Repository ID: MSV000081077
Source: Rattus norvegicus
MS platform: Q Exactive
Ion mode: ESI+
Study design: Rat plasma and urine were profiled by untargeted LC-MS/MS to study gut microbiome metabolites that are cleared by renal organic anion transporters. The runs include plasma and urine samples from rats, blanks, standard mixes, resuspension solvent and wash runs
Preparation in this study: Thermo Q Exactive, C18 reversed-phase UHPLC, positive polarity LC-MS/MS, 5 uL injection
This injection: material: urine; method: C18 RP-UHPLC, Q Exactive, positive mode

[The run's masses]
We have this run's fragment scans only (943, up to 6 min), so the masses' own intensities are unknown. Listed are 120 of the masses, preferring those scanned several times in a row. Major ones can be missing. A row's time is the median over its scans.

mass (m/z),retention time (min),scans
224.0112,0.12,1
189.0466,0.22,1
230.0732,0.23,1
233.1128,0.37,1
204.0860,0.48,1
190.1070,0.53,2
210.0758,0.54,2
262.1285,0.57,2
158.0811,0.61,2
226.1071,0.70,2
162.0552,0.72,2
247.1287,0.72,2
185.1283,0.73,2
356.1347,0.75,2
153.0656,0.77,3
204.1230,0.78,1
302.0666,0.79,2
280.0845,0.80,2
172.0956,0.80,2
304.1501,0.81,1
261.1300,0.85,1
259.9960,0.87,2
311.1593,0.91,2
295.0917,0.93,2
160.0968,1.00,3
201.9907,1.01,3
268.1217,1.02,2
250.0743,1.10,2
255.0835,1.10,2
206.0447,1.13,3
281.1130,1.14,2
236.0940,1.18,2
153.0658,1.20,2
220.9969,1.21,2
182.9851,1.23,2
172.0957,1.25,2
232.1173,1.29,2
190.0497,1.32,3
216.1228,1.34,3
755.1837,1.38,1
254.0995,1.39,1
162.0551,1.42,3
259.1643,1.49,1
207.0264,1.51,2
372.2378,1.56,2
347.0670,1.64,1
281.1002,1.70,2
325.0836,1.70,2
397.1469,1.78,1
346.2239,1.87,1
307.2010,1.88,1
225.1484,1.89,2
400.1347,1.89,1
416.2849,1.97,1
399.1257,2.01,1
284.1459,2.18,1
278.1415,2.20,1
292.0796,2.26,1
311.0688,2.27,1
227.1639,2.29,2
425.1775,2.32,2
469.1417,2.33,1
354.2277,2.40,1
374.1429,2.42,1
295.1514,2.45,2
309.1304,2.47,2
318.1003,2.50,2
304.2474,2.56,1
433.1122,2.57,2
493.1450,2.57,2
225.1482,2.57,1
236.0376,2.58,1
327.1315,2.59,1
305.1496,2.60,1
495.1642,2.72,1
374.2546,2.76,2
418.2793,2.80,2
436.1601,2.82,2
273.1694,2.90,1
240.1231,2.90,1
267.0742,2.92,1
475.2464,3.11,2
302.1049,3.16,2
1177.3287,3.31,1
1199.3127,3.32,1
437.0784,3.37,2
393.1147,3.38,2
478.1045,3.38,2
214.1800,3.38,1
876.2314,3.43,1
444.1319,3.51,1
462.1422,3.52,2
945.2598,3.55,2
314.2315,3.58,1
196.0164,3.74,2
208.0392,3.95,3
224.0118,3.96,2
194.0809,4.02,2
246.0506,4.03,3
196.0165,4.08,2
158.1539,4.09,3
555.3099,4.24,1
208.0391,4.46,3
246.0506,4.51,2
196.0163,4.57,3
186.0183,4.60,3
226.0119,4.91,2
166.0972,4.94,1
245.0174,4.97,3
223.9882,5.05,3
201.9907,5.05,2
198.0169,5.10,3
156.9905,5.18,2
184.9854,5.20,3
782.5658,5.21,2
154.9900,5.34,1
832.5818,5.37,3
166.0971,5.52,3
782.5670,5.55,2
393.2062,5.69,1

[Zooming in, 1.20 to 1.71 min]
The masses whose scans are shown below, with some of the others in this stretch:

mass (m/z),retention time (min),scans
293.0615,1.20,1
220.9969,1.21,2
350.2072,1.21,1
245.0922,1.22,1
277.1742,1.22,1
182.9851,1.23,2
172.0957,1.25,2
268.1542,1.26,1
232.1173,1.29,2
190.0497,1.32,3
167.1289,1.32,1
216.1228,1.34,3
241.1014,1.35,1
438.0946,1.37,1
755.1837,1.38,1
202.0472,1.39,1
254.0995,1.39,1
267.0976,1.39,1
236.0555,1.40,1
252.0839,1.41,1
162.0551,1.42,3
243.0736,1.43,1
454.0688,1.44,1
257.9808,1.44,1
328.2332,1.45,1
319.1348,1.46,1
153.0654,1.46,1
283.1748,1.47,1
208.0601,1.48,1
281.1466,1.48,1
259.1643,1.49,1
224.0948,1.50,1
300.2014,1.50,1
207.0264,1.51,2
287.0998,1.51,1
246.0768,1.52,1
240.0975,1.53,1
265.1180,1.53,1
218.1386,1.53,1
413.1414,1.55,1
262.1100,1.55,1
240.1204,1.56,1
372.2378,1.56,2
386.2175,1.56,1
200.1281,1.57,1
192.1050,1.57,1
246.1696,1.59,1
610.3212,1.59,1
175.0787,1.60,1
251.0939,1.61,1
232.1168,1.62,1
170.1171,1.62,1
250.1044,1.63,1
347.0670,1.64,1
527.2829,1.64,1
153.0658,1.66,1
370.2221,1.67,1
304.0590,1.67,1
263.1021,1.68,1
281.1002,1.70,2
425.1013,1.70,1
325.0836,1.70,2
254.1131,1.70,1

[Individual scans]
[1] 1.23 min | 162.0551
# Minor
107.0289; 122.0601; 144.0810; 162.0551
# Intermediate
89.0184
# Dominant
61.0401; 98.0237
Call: Ion formula C9H8NO2+; adduct and structure open. This ion alone may not settle the call. Some main peaks are unassigned, so the spectrum may be mixed.

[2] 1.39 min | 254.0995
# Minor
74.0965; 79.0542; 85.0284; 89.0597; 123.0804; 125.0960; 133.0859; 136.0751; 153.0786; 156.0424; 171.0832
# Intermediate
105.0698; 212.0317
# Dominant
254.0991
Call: C10H17NNaO5+; most likely C10H17NO5 as [M+Na]+. No structure assigned. Likely class: Carboxylic acids and derivatives. This ion alone may not settle the call.
Annotated peaks:
- m/z 254.0991 C10H17NNaO5+ (precursor)
- m/z 153.0786 C8H11NO2+•
- m/z 136.0751 C8H10NO+
- m/z 133.0859 C6H13O3+
- m/z 125.0960 C8H13O+
- m/z 123.0804 C8H11O+
- m/z 105.0698 C8H9+
- m/z 89.0597 C4H9O2+
- m/z 85.0284 C4H5O2+
- m/z 79.0542 C6H7+
- m/z 74.0965 C4H12N+

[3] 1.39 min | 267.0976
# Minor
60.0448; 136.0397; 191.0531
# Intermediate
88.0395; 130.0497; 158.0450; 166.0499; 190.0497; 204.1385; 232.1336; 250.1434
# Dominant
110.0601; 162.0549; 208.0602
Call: [M+H]+ of C12H14N2O5; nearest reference CC(=O)NC(CC(=O)c1cccc(O)c1N)C(=O)O, or a close isomer.
Annotated peaks:
- m/z 208.0602 C10H10NO4+
- m/z 190.0497 C10H8NO3+
- m/z 166.0499 C8H8NO3+
- m/z 162.0549 C9H8NO2+
- m/z 158.0450 C6H8NO4+
- m/z 136.0397 C7H6NO2+
- m/z 130.0497 C5H8NO3+
- m/z 110.0601 C6H8NO+
- m/z 88.0395 C3H6NO2+
- m/z 60.0448 C2H6NO+

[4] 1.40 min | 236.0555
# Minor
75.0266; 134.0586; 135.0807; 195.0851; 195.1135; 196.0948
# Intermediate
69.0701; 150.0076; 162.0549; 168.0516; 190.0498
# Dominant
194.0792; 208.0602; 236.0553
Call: C11H10NO5+; most likely C11H9NO5 as [M+H]+. No structure assigned.
Annotated peaks:
- m/z 236.0553 C11H10NO5+ (precursor)
- m/z 208.0602 C10H10NO4+
- m/z 190.0498 C10H8NO3+
- m/z 162.0549 C9H8NO2+

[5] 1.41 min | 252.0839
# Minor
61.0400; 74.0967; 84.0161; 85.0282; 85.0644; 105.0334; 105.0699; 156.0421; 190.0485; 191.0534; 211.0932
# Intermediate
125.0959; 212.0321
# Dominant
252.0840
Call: Low-mass fragments fit 125.0959 C8H13O+, 85.0282 C4H5O2+, 74.0967 C4H12N+. Formula: undetermined. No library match.

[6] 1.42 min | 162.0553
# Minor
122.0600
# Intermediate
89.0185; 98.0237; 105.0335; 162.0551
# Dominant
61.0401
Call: Ion formula C9H8NO2+; adduct and structure open. This ion alone may not settle the call. Some main peaks are unassigned, so the spectrum may be mixed.

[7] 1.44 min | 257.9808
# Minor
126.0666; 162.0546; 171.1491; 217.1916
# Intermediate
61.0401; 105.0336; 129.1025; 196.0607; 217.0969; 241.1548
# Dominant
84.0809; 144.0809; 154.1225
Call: Formula: undetermined. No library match.

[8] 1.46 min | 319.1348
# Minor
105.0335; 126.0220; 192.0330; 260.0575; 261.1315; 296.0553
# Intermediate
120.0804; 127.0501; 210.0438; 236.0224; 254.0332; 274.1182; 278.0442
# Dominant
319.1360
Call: Formula: undetermined. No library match.

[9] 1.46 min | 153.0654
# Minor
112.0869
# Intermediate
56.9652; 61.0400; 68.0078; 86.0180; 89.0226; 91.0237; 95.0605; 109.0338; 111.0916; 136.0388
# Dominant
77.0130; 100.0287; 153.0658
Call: C7H9N2O2+; most likely C7H8N2O2 as [M+H]+. No structure assigned. Some main peaks are unassigned, so the spectrum may be mixed.

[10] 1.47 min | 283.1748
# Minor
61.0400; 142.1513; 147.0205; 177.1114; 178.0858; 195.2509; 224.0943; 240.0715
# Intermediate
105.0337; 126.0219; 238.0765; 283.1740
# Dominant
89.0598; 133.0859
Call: Tentatively Hexaethylene glycol, OCCOCCOCCOCCOCCOCCO (C12H26O7, [M+H]+). This ion alone may not settle the call.
Annotated peaks:
- m/z 283.1740 C12H27O7+ (precursor)
- m/z 177.1114 C8H17O4+
- m/z 133.0859 C6H13O3+
- m/z 105.0337 C7H5O+
- m/z 89.0598 C4H9O2+

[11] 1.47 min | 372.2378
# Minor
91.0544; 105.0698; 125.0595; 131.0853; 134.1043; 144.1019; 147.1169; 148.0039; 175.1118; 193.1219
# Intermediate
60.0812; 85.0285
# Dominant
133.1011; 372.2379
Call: CAR 12:2;O2, C19H33NO6, [M+H]+; acylcarnitine by its class-specific fragments.
Annotated peaks:
- m/z 372.2379 C19H34NO6+ (precursor)
- m/z 193.1219 C12H17O2+
- m/z 175.1118 C12H15O+
- m/z 147.1169 C11H15+
- m/z 133.1011 C10H13+
- m/z 131.0853 C10H11+
- m/z 125.0595 C7H9O2+
- m/z 105.0698 C8H9+
- m/z 91.0544 C7H7+
- m/z 85.0285 C4H5O2+
- m/z 60.0812 C3H10N+

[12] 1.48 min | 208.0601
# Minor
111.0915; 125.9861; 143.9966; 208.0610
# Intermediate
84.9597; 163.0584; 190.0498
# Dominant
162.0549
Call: C10H10NO4+; most likely C10H9NO4 as [M+H]+. No structure assigned.
Annotated peaks:
- m/z 208.0610 C10H10NO4+ (precursor)
- m/z 190.0498 C10H8NO3+
- m/z 162.0549 C9H8NO2+

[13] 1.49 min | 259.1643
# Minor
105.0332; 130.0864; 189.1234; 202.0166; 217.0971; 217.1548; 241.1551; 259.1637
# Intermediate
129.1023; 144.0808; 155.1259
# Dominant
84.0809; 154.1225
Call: C12H23N2O4+; most likely C12H22N2O4 as [M+H]+. No structure assigned. Likely class: Carboxylic acids and derivatives.
Annotated peaks:
- m/z 259.1637 C12H23N2O4+ (precursor)
- m/z 241.1551 C12H21N2O3+
- m/z 217.1548 C10H21N2O3+
- m/z 189.1234 C8H17N2O3+
- m/z 154.1225 C9H16NO+
- m/z 144.0808 C10H10N+
- m/z 130.0864 C6H12NO2+
- m/z 129.1023 C6H13N2O+
- m/z 105.0332 C7H5O+
- m/z 84.0809 C5H10N+
Candidates for C12H22N2O4 [M+H]+, with the chance of each:
- 20% CCCC(=O)NCCCCC(NC(C)=O)C(=O)O (in silico)
- 80% other

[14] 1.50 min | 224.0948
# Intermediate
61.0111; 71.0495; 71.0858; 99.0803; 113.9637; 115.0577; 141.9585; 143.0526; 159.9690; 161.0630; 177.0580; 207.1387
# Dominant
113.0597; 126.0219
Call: Likely hexanoyltaurine, CCCCCC(=O)NCCS(=O)(=O)O or a close isomer (C8H17NO4S, [M+H]+). Likely class: Fatty Acyls.
Annotated peaks:
- m/z 177.0580 C7H13O3S+
- m/z 161.0630 C7H13O2S+
- m/z 143.0526 C7H11OS+
- m/z 126.0219 C2H8NO3S+
- m/z 115.0577 C6H11S+
- m/z 113.0597 C6H9O2+
- m/z 99.0803 C6H11O+
- m/z 71.0858 C5H11+
- m/z 71.0495 C4H7O+
- m/z 61.0111 C2H5S+
Candidates for C8H17NO4S [M+H]+, with the chance of each:
- 11% hexanoyltaurine, CCCCCC(=O)NCCS(=O)(=O)O
- 89% other

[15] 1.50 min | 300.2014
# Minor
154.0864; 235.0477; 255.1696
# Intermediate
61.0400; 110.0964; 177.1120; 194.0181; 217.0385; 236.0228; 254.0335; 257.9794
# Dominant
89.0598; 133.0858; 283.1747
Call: Elutes with scan 10, and the two masses fit one molecule, C12H26O7, as [M+H]+ there and [M+NH4]+ here. [M+NH4]+ of C12H26O7, probably Hexaethylene glycol, OCCOCCOCCOCCOCCOCCO. Likely class: Organooxygen compounds.
Annotated peaks:
- m/z 283.1747 C12H27O7+
- m/z 154.0864 C8H12NO2+
- m/z 133.0858 C6H13O3+
- m/z 89.0598 C4H9O2+
Candidates for C12H26O7 [M+NH4]+, with the chance of each:
- 89% Hexaethylene glycol, OCCOCCOCCOCCOCCOCCO
- 11% other

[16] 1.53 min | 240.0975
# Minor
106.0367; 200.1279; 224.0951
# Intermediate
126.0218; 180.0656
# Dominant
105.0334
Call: Ion formula probably C10H14N3O4+.
Annotated peaks:
- m/z 180.0656 C9H10NO3+
- m/z 105.0334 C7H5O+
Candidates for C10H10N2O4 [M+NH4]+, with the chance of each:
- 13% NC(=O)OC(=O)CNC(=O)c1ccccc1 (in silico)
- 87% other

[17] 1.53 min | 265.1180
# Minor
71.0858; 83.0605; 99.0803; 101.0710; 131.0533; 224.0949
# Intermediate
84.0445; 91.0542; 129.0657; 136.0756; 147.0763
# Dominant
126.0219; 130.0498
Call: Formula C13H16N2O4, ion [M+H]+. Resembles Phenylacetylglutamine (NC(=O)CCC(NC(=O)Cc1ccccc1)C(=O)O) but not peak for peak; possibly an isomer. Class: Organic acids and derivatives / Carboxylic acids and derivatives.
Annotated peaks:
- m/z 147.0763 C5H11N2O3+
- m/z 136.0756 C8H10NO+
- m/z 130.0498 C5H8NO3+
- m/z 129.0657 C5H9N2O2+
- m/z 101.0710 C4H9N2O+
- m/z 91.0542 C7H7+
- m/z 84.0445 C4H6NO+
- m/z 83.0605 C4H7N2+

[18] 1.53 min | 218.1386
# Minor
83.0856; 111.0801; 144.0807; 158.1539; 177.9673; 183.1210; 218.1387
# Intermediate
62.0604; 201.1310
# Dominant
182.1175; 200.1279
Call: Ion formula C10H20NO4+; adduct and structure open.
Annotated peaks:
- m/z 218.1387 C10H20NO4+ (precursor)
- m/z 200.1279 C10H18NO3+
- m/z 182.1175 C10H16NO2+
- m/z 111.0801 C7H11O+
- m/z 83.0856 C6H11+
- m/z 62.0604 C2H8NO+

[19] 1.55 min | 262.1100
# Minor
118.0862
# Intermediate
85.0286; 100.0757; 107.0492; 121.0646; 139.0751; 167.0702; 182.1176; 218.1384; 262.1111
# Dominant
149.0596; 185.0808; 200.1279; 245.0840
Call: Ion formula probably C11H20NO4S+.
Annotated peaks:
- m/z 262.1111 C11H20NO4S+ (precursor)
- m/z 245.0840 C11H17O4S+
- m/z 218.1384 C10H20NO4+
- m/z 200.1279 C10H18NO3+
- m/z 185.0808 C9H13O4+
- m/z 182.1176 C10H16NO2+
- m/z 167.0702 C9H11O3+
- m/z 149.0596 C9H9O2+
- m/z 139.0751 C8H11O2+
- m/z 121.0646 C8H9O+
- m/z 118.0862 C5H12NO2+
- m/z 107.0492 C7H7O+
- m/z 100.0757 C5H10NO+
- m/z 85.0286 C4H5O2+

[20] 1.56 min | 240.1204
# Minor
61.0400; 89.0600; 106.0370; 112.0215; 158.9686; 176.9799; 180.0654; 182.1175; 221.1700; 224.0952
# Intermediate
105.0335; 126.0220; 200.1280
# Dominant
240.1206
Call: C10H19NNaO4+; most likely C10H19NO4 as [M+Na]+. No structure assigned. This ion alone may not settle the call.
Annotated peaks:
- m/z 240.1206 C10H19NNaO4+ (precursor)
- m/z 200.1280 C10H18NO3+
- m/z 182.1175 C10H16NO2+
- m/z 105.0335 C7H5O+
- m/z 89.0600 C4H9O2+

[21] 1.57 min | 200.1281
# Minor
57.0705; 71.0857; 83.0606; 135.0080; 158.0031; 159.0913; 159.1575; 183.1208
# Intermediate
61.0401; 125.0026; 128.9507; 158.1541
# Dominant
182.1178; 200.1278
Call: Elutes with scan 20, and together they fit one molecule, C10H19NO4, as [M+Na]+ there and [M+H-H2O]+ here. That would make the ion C10H18NO3+.

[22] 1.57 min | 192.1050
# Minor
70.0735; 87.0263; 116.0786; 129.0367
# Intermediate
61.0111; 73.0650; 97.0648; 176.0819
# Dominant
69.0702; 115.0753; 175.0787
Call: Ion formula C8H18NO2S+; adduct and structure open.
Annotated peaks:
- m/z 175.0787 C8H15O2S+
- m/z 115.0753 C6H11O2+
- m/z 97.0648 C6H9O+
- m/z 87.0263 C4H7S+
- m/z 73.0650 C4H9O+
- m/z 69.0702 C5H9+
- m/z 61.0111 C2H5S+

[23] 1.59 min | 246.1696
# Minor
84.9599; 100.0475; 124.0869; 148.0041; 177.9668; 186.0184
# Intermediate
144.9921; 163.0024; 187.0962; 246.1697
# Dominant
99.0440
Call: Ion formula C12H24NO4+; adduct and structure open. This scan alone may not settle the call.
Annotated peaks:
- m/z 246.1697 C12H24NO4+ (precursor)
- m/z 187.0962 C9H15O4+
- m/z 99.0440 C5H7O2+

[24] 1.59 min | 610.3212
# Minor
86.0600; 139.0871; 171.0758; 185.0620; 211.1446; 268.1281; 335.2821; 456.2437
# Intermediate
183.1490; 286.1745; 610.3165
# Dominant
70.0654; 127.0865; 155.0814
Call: C27H44N7O9+; most likely C27H43N7O9 as [M+H]+. No structure assigned.
Annotated peaks:
- m/z 610.3165 C27H44N7O9+ (precursor)
- m/z 456.2437 C20H34N5O7+
- m/z 286.1745 C11H22N6O3+•
- m/z 211.1446 C11H19N2O2+
- m/z 183.1490 C10H19N2O+
- m/z 171.0758 C7H11N2O3+
- m/z 155.0814 C7H11N2O2+
- m/z 139.0871 C7H11N2O+
- m/z 127.0865 C6H11N2O+
- m/z 86.0600 C4H8NO+
- m/z 70.0654 C4H8N+
Candidates for C27H43N7O9 [M+H]+, with the chance of each:
- 18% CC(C)CC(NC(=O)C1CCCN1C(=O)CNC(=O)C1CC(O)CN1C(=O)C1CCCN1C(=O)CN)C(=O)NCC(=O)O (in silico)
- 82% other

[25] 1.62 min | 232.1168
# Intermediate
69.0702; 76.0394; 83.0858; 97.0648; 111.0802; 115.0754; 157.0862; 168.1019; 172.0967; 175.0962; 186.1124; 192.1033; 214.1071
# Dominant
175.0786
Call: Ion formula probably C10H18NO5+. Likely class: Carboxylic acids and derivatives.
Annotated peaks:
- m/z 214.1071 C10H16NO4+
- m/z 186.1124 C9H16NO3+
- m/z 175.0962 C8H15O4+
- m/z 172.0967 C8H14NO3+
- m/z 168.1019 C9H14NO2+
- m/z 157.0862 C8H13O3+
- m/z 115.0754 C6H11O2+
- m/z 111.0802 C7H11O+
- m/z 97.0648 C6H9O+
- m/z 83.0858 C6H11+
- m/z 76.0394 C2H6NO2+
- m/z 69.0702 C5H9+

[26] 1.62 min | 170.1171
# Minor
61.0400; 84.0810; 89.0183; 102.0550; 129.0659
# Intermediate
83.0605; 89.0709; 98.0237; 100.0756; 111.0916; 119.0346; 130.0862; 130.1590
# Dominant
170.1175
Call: Ion formula probably C9H16NO2+.

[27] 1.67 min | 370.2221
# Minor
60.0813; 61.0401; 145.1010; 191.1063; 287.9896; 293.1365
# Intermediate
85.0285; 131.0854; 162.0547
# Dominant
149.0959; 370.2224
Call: Lipid: CAR 12:3;O2 (C19H31NO6, [M+H]+). The places of the oxygens and of any double bond are not determined.
Annotated peaks:
- m/z 370.2224 C19H32NO6+ (precursor)
- m/z 191.1063 C12H15O2+
- m/z 162.0547 C9H8NO2+
- m/z 149.0959 C10H13O+
- m/z 145.1010 C11H13+
- m/z 131.0854 C10H11+
- m/z 85.0285 C4H5O2+
- m/z 60.0813 C3H10N+

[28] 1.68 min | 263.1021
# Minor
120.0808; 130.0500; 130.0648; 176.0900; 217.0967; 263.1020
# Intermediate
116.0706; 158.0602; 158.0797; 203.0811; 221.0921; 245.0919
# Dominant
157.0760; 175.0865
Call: C13H15N2O4+; most likely C13H14N2O4 as [M+H]+. No structure assigned. Likely class: Indoles and derivatives.
Annotated peaks:
- m/z 263.1020 C13H15N2O4+ (precursor)
- m/z 245.0919 C13H13N2O3+
- m/z 221.0921 C11H13N2O3+
- m/z 217.0967 C12H13N2O2+
- m/z 203.0811 C11H11N2O2+
- m/z 175.0865 C10H11N2O+
- m/z 158.0602 C10H8NO+
- m/z 157.0760 C10H9N2+
- m/z 130.0648 C9H8N+
- m/z 130.0500 C5H8NO3+
- m/z 120.0808 C8H10N+
- m/z 116.0706 C5H10NO2+
Candidates for C13H14N2O4 [M+H]+, with the chance of each:
- 40% CC(=O)N1C(C(=O)O)CC2(O)c3ccccc3NC12
- 16% 2-acetamido-3-(2-oxo-1,3-dihydroindol-3-yl)propanoic acid, CC(=O)NC(CC1C(=O)Nc2ccccc21)C(=O)O
- 44% other

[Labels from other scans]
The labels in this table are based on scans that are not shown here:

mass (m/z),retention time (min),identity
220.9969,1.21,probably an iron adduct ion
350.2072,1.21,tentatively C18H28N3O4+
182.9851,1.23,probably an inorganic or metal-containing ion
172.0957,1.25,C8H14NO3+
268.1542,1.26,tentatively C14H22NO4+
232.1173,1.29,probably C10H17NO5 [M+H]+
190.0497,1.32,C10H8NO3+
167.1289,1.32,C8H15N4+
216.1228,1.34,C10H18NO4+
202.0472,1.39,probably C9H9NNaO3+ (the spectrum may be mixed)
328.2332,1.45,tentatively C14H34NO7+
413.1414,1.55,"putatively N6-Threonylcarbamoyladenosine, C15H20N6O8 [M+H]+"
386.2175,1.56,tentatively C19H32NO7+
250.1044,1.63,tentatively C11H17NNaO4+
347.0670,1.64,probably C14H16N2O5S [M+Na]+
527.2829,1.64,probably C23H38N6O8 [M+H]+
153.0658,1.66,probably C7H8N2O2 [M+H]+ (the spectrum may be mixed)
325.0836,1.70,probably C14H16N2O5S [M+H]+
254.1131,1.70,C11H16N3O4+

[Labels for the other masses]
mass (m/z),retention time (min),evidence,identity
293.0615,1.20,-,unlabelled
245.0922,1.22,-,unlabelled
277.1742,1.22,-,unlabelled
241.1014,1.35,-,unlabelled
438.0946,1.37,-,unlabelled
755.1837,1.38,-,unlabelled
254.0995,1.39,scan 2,probably C10H17NO5 [M+Na]+
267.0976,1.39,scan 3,"tentatively CC(=O)NC(CC(=O)c1cccc(O)c1N)C(=O)O or an isomer, C12H14N2O5 [M+H]+"
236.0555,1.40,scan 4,probably C11H9NO5 [M+H]+
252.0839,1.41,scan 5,unlabelled
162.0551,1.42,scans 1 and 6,probably C9H8NO2+ (the spectrum may be mixed)
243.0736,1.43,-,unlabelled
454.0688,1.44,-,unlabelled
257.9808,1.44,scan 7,unlabelled
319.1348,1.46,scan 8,unlabelled
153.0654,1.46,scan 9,probably C7H8N2O2 [M+H]+ (the spectrum may be mixed)
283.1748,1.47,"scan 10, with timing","probably [M+H]+ of the molecule that gives 300.2014 (likely Hexaethylene glycol), usually a lab contaminant"
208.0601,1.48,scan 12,probably C10H9NO4 [M+H]+
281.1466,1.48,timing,probably [M+Na]+ of the molecule that gives 259.1643 (C12H22N2O4)
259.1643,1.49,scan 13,probably C12H22N2O4 [M+H]+
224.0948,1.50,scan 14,"likely hexanoyltaurine or an isomer, C8H17NO4S [M+H]+"
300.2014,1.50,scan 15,"likely Hexaethylene glycol, C12H26O7 [M+NH4]+, usually a lab contaminant"
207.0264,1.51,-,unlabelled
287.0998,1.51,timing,probably [M+Na]+ of the molecule that gives 265.1180 (tentatively Phenylacetylglutamine or an isomer)
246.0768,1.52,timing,probably [M+Na]+ of the molecule that gives 224.0948 (likely hexanoyltaurine or an isomer)
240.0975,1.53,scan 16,tentatively C10H14N3O4+
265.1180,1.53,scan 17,"tentatively Phenylacetylglutamine or an isomer, C13H16N2O4 [M+H]+"
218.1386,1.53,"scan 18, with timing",probably [M+H]+ of the molecule that gives 240.1204 (C10H19NO4)
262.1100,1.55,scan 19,tentatively C11H20NO4S+
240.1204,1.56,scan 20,probably C10H19NO4 [M+Na]+
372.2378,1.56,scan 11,"CAR 12:2;O2, C19H33NO6 [M+H]+"
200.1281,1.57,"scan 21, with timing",probably [M+H-H2O]+ of the molecule that gives 240.1204 (C10H19NO4)
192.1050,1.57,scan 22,C8H18NO2S+
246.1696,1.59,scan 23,probably C12H24NO4+
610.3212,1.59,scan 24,probably C27H43N7O9 [M+H]+
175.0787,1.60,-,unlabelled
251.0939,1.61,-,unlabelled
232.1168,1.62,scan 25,tentatively C10H18NO5+
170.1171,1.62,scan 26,tentatively C9H16NO2+
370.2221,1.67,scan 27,"CAR 12:3;O2, C19H31NO6 [M+H]+"
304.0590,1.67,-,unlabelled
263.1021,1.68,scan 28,probably C13H14N2O4 [M+H]+
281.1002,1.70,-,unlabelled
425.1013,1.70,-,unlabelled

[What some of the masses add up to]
- At 1.49 min, 2 masses probably come from one molecule, C12H22N2O4: 259.1643 [M+H]+ and 281.1466 [M+Na]+.
- At 1.50 min, 2 masses probably come from one molecule, likely hexanoyltaurine or an isomer (C8H17NO4S): 224.0948 [M+H]+ and 246.0768 [M+Na]+.
- At 1.50 min, 2 masses probably come from one molecule, likely Hexaethylene glycol (C12H26O7), usually a lab contaminant: 300.2014 [M+NH4]+ and 283.1748 [M+H]+.
- At 1.53 min, 2 masses probably come from one molecule, tentatively Phenylacetylglutamine or an isomer (C13H16N2O4): 265.1180 [M+H]+ and 287.0998 [M+Na]+.
- At 1.56 min, 3 masses probably come from one molecule, C10H19NO4: 240.1204 [M+Na]+, 218.1386 [M+H]+ and 200.1281 [M+H-H2O]+.